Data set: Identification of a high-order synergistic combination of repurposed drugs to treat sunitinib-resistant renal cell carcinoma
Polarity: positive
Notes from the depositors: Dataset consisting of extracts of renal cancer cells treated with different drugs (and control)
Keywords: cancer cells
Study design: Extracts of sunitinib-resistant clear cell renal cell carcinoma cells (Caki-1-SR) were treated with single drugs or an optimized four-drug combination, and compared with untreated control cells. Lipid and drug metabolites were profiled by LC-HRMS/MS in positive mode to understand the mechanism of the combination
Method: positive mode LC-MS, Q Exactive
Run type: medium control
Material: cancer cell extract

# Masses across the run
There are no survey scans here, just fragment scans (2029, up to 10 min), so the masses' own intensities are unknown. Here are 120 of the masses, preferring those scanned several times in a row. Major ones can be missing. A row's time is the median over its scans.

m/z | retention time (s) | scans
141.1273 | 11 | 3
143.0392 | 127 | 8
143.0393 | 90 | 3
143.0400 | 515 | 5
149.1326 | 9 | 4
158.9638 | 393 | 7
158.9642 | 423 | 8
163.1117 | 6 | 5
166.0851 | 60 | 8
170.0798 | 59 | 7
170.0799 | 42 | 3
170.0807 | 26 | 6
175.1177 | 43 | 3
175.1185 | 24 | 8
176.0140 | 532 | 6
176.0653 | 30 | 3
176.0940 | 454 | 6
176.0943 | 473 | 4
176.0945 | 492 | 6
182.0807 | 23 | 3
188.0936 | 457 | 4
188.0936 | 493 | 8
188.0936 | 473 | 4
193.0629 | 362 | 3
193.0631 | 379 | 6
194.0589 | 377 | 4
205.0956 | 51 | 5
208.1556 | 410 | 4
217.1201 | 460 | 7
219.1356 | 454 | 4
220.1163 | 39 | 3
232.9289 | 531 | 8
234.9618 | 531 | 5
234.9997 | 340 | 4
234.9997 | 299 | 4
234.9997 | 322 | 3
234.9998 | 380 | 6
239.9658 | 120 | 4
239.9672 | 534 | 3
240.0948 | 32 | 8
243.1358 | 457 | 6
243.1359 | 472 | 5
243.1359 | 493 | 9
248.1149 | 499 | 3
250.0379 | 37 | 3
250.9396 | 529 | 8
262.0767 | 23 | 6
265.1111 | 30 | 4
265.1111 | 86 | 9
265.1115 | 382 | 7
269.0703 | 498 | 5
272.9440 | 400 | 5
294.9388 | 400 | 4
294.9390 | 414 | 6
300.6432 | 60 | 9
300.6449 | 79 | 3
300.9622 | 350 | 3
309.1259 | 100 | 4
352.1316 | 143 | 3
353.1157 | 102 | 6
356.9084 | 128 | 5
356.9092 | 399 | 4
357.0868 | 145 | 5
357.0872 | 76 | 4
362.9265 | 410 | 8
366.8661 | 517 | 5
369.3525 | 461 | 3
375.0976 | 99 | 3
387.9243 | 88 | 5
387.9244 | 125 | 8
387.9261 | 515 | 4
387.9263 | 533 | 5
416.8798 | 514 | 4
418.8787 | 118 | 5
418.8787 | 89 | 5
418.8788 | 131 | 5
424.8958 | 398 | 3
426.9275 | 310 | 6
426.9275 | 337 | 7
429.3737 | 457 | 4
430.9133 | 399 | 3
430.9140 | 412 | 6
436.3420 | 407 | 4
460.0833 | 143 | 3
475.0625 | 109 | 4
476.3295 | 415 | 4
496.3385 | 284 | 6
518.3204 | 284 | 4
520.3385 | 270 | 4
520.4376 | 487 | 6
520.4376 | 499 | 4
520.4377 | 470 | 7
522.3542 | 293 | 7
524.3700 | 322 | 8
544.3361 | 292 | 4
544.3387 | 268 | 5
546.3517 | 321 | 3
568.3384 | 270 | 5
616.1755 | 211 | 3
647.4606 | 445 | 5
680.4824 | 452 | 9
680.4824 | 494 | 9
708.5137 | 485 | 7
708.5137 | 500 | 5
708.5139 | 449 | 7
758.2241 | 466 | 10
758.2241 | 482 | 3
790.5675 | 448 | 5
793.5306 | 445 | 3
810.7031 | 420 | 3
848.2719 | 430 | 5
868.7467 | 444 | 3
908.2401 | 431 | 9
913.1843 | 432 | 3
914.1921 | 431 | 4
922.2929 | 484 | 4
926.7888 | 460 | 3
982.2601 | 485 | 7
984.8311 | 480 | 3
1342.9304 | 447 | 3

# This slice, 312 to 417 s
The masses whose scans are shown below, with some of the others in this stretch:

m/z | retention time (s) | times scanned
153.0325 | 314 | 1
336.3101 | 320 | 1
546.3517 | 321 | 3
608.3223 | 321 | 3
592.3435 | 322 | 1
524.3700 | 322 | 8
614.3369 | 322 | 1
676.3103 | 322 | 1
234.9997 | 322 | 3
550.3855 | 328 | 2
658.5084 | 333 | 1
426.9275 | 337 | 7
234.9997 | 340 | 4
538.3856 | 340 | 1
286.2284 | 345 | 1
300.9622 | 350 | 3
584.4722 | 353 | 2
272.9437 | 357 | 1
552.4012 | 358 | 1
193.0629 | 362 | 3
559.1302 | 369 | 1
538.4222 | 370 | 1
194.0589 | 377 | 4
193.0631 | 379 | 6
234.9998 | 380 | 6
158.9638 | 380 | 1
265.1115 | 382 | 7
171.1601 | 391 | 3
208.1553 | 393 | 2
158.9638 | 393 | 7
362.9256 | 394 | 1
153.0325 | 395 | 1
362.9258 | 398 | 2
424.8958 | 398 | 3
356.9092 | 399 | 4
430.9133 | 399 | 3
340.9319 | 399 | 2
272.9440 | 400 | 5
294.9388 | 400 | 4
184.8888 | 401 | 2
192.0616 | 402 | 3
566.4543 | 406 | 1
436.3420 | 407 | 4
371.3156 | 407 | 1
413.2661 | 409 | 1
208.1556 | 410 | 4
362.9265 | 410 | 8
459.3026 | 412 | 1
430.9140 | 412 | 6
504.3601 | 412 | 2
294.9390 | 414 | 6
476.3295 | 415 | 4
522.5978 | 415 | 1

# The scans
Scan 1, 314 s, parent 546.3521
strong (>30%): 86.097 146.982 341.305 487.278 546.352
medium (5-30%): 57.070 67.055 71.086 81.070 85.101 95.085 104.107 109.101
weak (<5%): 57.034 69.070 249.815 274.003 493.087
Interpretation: Likely formula C26H54NO7P ([M+Na]+, ion C26H54NNaO7P+).
Assigned peaks:
- 546.352 = precursor
- 487.278 = C23H45NaO7P+
- 341.305 = C21H41O3+
- 146.982 = C2H5NaO4P+
- 109.101 = C8H13+
- 104.107 = C5H14NO+
- 95.085 = C7H11+
- 86.097 = C5H12N+
- 85.101 = C6H13+
- 81.070 = C6H9+
- 71.086 = C5H11+
- 67.055 = C5H7+
- 57.070 = C4H9+
- 57.034 = C3H5O+

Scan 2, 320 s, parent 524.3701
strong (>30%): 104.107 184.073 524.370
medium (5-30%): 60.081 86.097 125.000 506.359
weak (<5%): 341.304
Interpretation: Comes out with scan 1, and the two masses fit one molecule, C26H54NO7P, as [M+Na]+ there and [M+H]+ here. [M+H]+ of LPC 18:0, C26H54NO7P (rule-based lipid annotation). Branching and the place of the chain on the backbone are not determined.
Assigned peaks:
- 524.370 = precursor
- 506.359 = C26H53NO6P+
- 184.073 = C5H15NO4P+
- 125.000 = C2H6O4P+
- 104.107 = C5H14NO+
- 86.097 = C5H12N+
- 60.081 = C3H10N+

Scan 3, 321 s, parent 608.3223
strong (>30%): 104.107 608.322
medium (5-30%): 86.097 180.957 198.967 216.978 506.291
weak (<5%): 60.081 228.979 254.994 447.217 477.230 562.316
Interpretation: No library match. No formula scored well. Low-mass fragments fit 104.107 C5H14NO+, 86.097 C5H12N+. Possible markers: 104.107 (choline).

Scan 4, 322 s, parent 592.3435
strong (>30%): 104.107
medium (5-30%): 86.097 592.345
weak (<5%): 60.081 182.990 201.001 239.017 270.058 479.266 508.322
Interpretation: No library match. No formula scored well. Low-mass fragments fit 104.107 C5H14NO+, 86.097 C5H12N+. Possible markers: 104.107 (choline).

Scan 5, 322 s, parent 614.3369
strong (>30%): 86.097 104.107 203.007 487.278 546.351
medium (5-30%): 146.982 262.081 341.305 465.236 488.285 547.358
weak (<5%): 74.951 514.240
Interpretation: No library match. No formula scored well. Low-mass fragments fit 104.107 C5H14NO+, 86.097 C5H12N+. Possible markers: 104.107 (choline), 86.097 (leucine or isoleucine immonium).

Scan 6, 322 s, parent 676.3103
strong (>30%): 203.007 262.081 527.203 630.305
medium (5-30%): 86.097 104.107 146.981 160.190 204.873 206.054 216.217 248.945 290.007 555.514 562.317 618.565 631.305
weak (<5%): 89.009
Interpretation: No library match. No formula scored well. Neutral losses: CH2O2 to 630.305. Low-mass fragments fit 104.107 C5H14NO+, 86.097 C5H12N+. Possible markers: 86.097 (leucine or isoleucine immonium).

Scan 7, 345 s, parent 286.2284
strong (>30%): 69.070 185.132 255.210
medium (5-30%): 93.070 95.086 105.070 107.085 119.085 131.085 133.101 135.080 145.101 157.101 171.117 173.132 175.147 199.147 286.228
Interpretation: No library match. No formula scored well. Low-mass fragments fit 173.132 C13H17+, 171.117 C13H15+, 157.101 C12H13+, 145.101 C11H13+, 133.101 C10H13+, 131.085 C10H11+, 119.085 C9H11+, 107.085 C8H11+, 105.070 C8H9+, 95.086 C7H11+, 93.070 C7H9+.

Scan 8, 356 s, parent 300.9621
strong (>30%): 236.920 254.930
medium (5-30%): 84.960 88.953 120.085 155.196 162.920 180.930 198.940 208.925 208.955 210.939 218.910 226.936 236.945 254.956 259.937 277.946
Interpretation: Likely inorganic or metal-containing ion.

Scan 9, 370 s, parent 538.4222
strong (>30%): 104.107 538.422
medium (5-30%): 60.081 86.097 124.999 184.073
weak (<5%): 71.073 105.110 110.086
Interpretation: Likely formula C28H60NO6P ([M+H]+, ion C28H61NO6P+). Class: Glycerophospholipids.
Assigned peaks:
- 538.422 = precursor
- 184.073 = C5H15NO4P+
- 124.999 = C2H6O4P+
- 104.107 = C5H14NO+
- 86.097 = C5H12N+
- 60.081 = C3H10N+

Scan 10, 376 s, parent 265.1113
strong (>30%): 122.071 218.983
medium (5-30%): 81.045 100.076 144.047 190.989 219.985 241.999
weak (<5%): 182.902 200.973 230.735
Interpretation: The ion is C12H17N4OS+. Much of the strong signal is not assigned to this ion.

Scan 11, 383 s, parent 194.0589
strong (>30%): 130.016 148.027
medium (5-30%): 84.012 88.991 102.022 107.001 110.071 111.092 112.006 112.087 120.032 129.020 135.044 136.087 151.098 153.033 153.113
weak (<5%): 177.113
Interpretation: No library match. No formula scored well. Low-mass fragments fit 112.087 C5H10N3+.

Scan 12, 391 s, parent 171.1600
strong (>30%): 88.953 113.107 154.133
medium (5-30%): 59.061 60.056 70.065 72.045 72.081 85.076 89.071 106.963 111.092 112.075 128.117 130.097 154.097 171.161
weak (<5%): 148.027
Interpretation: Likely formula C8H18N4 ([M+H]+, ion C8H19N4+).
Assigned peaks:
- 171.161 = precursor
- 154.133 = C8H16N3+
- 128.117 = C6H14N3+
- 113.107 = C6H13N2+
- 111.092 = C6H11N2+
- 85.076 = C4H9N2+
- 72.081 = C4H10N+
- 70.065 = C4H8N+
- 59.061 = C2H7N2+

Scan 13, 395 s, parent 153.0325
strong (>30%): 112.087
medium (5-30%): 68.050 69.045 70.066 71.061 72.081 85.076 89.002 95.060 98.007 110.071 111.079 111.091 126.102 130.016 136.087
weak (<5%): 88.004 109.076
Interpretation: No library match. No formula scored well. Low-mass fragments fit 71.061 C3H7N2+.

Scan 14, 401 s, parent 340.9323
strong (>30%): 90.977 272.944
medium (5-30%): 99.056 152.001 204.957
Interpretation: Likely inorganic or metal-containing ion.

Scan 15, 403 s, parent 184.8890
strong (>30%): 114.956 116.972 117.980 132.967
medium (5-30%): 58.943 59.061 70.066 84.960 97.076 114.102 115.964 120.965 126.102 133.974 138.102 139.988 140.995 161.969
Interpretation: Likely inorganic or metal-containing ion.

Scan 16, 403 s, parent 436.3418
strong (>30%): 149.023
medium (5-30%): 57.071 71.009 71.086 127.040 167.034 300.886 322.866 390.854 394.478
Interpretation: Likely formula C26H42O4 ([M+NH4]+, ion C26H46NO4+).
Possible structures for C26H42O4 [M+NH4]+ (probability):
- Dinonyl phthalate, CCCCCCCCCOC(=O)c1ccccc1C(=O)OCCCCCCCCC 0.11
- Octyl decyl phthalate, CCCCCCCCCCOC(=O)c1ccccc1C(=O)OCCCCCCCC 0.05
- 1-O-heptyl 2-O-undecyl benzene-1,2-dicarboxylate, CCCCCCCCCCCOC(=O)c1ccccc1C(=O)OCCCCCCC 0.04
- bis(2-ethylheptyl) benzene-1,2-dicarboxylate, CCCCCC(CC)COC(=O)c1ccccc1C(=O)OCC(CC)CCCCC 0.03
- not listed 0.77
Assigned peaks:
- 167.034 = C8H7O4+
- 149.023 = C8H5O3+
- 71.086 = C5H11+
- 57.071 = C4H9+

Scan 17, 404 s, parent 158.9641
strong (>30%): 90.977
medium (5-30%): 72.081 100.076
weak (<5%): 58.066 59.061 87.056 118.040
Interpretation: Likely salt cluster ion. A better scan would help confirm this.

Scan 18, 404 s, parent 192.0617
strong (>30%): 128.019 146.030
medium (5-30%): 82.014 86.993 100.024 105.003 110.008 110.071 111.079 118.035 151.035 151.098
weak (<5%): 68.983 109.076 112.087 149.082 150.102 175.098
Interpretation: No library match. No formula scored well.

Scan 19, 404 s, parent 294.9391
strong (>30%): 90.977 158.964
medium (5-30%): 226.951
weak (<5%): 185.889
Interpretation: Likely salt cluster ion.

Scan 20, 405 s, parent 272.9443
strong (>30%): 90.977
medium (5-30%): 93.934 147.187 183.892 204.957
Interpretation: Likely inorganic or metal-containing ion.

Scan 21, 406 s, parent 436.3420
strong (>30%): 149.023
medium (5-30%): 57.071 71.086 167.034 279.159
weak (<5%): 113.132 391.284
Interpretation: Likely formula C26H42O4 ([M+NH4]+, ion C26H46NO4+).
Possible structures for C26H42O4 [M+NH4]+ (probability):
- Dinonyl phthalate, CCCCCCCCCOC(=O)c1ccccc1C(=O)OCCCCCCCCC 0.11
- Octyl decyl phthalate, CCCCCCCCCCOC(=O)c1ccccc1C(=O)OCCCCCCCC 0.05
- 1-O-heptyl 2-O-undecyl benzene-1,2-dicarboxylate, CCCCCCCCCCCOC(=O)c1ccccc1C(=O)OCCCCCCC 0.04
- bis(2-ethylheptyl) benzene-1,2-dicarboxylate, CCCCCC(CC)COC(=O)c1ccccc1C(=O)OCC(CC)CCCCC 0.03
- not listed 0.77
Assigned peaks:
- 391.284 = C24H39O4+
- 279.159 = C16H23O4+
- 167.034 = C8H7O4+
- 149.023 = C8H5O3+
- 71.086 = C5H11+
- 57.071 = C4H9+

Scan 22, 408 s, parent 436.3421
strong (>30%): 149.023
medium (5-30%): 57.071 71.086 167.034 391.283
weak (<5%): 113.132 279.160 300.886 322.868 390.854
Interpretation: Likely formula C26H42O4 ([M+NH4]+, ion C26H46NO4+).
Possible structures for C26H42O4 [M+NH4]+ (probability):
- Dinonyl phthalate, CCCCCCCCCOC(=O)c1ccccc1C(=O)OCCCCCCCCC 0.11
- Octyl decyl phthalate, CCCCCCCCCCOC(=O)c1ccccc1C(=O)OCCCCCCCC 0.05
- 1-O-heptyl 2-O-undecyl benzene-1,2-dicarboxylate, CCCCCCCCCCCOC(=O)c1ccccc1C(=O)OCCCCCCC 0.04
- bis(2-ethylheptyl) benzene-1,2-dicarboxylate, CCCCCC(CC)COC(=O)c1ccccc1C(=O)OCC(CC)CCCCC 0.03
- not listed 0.77
Assigned peaks:
- 391.283 = C24H39O4+
- 279.160 = C16H23O4+
- 167.034 = C8H7O4+
- 149.023 = C8H5O3+
- 113.132 = C8H17+
- 71.086 = C5H11+
- 57.071 = C4H9+

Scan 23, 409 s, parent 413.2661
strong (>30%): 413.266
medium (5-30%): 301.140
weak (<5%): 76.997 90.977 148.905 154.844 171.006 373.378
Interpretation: Ion formula probably C24H38NaO4+. A better scan would help confirm this.

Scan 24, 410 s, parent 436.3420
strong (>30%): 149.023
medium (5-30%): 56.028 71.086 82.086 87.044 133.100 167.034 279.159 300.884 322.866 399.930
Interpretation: Likely formula C26H42O4 ([M+NH4]+, ion C26H46NO4+).
Possible structures for C26H42O4 [M+NH4]+ (probability):
- Dinonyl phthalate, CCCCCCCCCOC(=O)c1ccccc1C(=O)OCCCCCCCCC 0.11
- Octyl decyl phthalate, CCCCCCCCCCOC(=O)c1ccccc1C(=O)OCCCCCCCC 0.05
- 1-O-heptyl 2-O-undecyl benzene-1,2-dicarboxylate, CCCCCCCCCCCOC(=O)c1ccccc1C(=O)OCCCCCCC 0.04
- bis(2-ethylheptyl) benzene-1,2-dicarboxylate, CCCCCC(CC)COC(=O)c1ccccc1C(=O)OCC(CC)CCCCC 0.03
- not listed 0.77
Assigned peaks:
- 279.159 = C16H23O4+
- 167.034 = C8H7O4+
- 149.023 = C8H5O3+
- 87.044 = C4H7O2+
- 71.086 = C5H11+

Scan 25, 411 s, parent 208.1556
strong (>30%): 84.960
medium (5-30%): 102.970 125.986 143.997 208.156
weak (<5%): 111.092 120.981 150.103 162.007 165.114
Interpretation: Ion formula probably C10H18N5+. This spectrum alone may not be enough to confirm it. Much of the strong signal is not assigned to this ion.

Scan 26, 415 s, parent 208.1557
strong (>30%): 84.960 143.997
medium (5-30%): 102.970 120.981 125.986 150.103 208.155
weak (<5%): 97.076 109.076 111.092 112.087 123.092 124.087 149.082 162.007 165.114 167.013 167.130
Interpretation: Ion formula probably C10H18N5+. This spectrum alone may not be enough to confirm it. Much of the strong signal is not assigned to this ion.

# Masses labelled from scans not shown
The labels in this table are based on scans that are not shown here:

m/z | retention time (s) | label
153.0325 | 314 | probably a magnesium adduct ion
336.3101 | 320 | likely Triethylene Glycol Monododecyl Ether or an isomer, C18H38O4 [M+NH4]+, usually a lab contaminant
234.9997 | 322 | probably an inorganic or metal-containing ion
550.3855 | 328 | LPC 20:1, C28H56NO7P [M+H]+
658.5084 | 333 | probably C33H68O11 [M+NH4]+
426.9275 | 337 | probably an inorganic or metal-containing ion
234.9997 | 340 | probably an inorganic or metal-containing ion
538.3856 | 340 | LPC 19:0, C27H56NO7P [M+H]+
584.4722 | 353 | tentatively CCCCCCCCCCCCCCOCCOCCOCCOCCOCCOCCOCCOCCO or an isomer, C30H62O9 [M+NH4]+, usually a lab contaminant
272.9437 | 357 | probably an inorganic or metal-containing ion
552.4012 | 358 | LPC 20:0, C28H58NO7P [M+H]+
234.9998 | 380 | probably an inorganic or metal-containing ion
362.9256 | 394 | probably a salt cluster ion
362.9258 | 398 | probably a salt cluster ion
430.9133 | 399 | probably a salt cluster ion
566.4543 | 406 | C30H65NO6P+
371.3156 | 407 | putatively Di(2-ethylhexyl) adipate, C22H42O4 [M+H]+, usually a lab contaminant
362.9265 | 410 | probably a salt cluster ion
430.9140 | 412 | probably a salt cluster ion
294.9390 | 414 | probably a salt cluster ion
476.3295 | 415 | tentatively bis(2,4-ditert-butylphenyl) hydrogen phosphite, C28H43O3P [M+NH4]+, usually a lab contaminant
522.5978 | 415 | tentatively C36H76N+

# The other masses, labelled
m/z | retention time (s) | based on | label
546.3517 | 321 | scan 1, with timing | probably [M+Na]+ of the molecule that gives 524.3700 (LPC 18:0)
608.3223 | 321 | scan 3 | unlabelled
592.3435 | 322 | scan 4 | unlabelled
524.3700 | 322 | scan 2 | LPC 18:0, C26H54NO7P [M+H]+
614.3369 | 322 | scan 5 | unlabelled
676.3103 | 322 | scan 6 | unlabelled
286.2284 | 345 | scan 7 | unlabelled
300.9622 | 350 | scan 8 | probably an inorganic or metal-containing ion
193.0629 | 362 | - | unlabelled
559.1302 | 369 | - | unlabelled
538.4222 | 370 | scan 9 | probably C28H60NO6P [M+H]+
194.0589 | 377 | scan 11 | unlabelled
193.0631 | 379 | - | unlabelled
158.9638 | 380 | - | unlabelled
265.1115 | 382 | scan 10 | probably C12H17N4OS+ (the spectrum may be mixed)
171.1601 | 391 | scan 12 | probably C8H18N4 [M+H]+
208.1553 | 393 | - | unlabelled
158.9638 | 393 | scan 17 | probably a salt cluster ion
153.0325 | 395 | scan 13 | unlabelled
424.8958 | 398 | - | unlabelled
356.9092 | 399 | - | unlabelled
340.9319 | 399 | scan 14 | probably an inorganic or metal-containing ion
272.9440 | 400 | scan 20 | probably an inorganic or metal-containing ion
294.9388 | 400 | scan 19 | probably a salt cluster ion
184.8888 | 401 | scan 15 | probably an inorganic or metal-containing ion
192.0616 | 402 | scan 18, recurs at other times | unlabelled (perhaps background, or a peak's tail)
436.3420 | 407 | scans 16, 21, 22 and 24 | probably C26H42O4 [M+NH4]+
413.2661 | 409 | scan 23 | tentatively C24H38NaO4+
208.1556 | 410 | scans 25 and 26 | tentatively C10H18N5+ (the spectrum may be mixed)
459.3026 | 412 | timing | probably [M+H]+ of the molecule that gives 476.3295 (C28H43O3P), usually a lab contaminant
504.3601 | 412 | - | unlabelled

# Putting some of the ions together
- At 322 s, 2 masses probably come from one molecule, LPC 18:0 (C26H54NO7P): 524.3700 [M+H]+ and 546.3517 [M+Na]+.
- At 415 s, 2 masses probably come from one molecule, tentatively bis(2,4-ditert-butylphenyl) hydrogen phosphite (C28H43O3P), usually a lab contaminant: 476.3295 [M+NH4]+ and 459.3026 [M+H]+.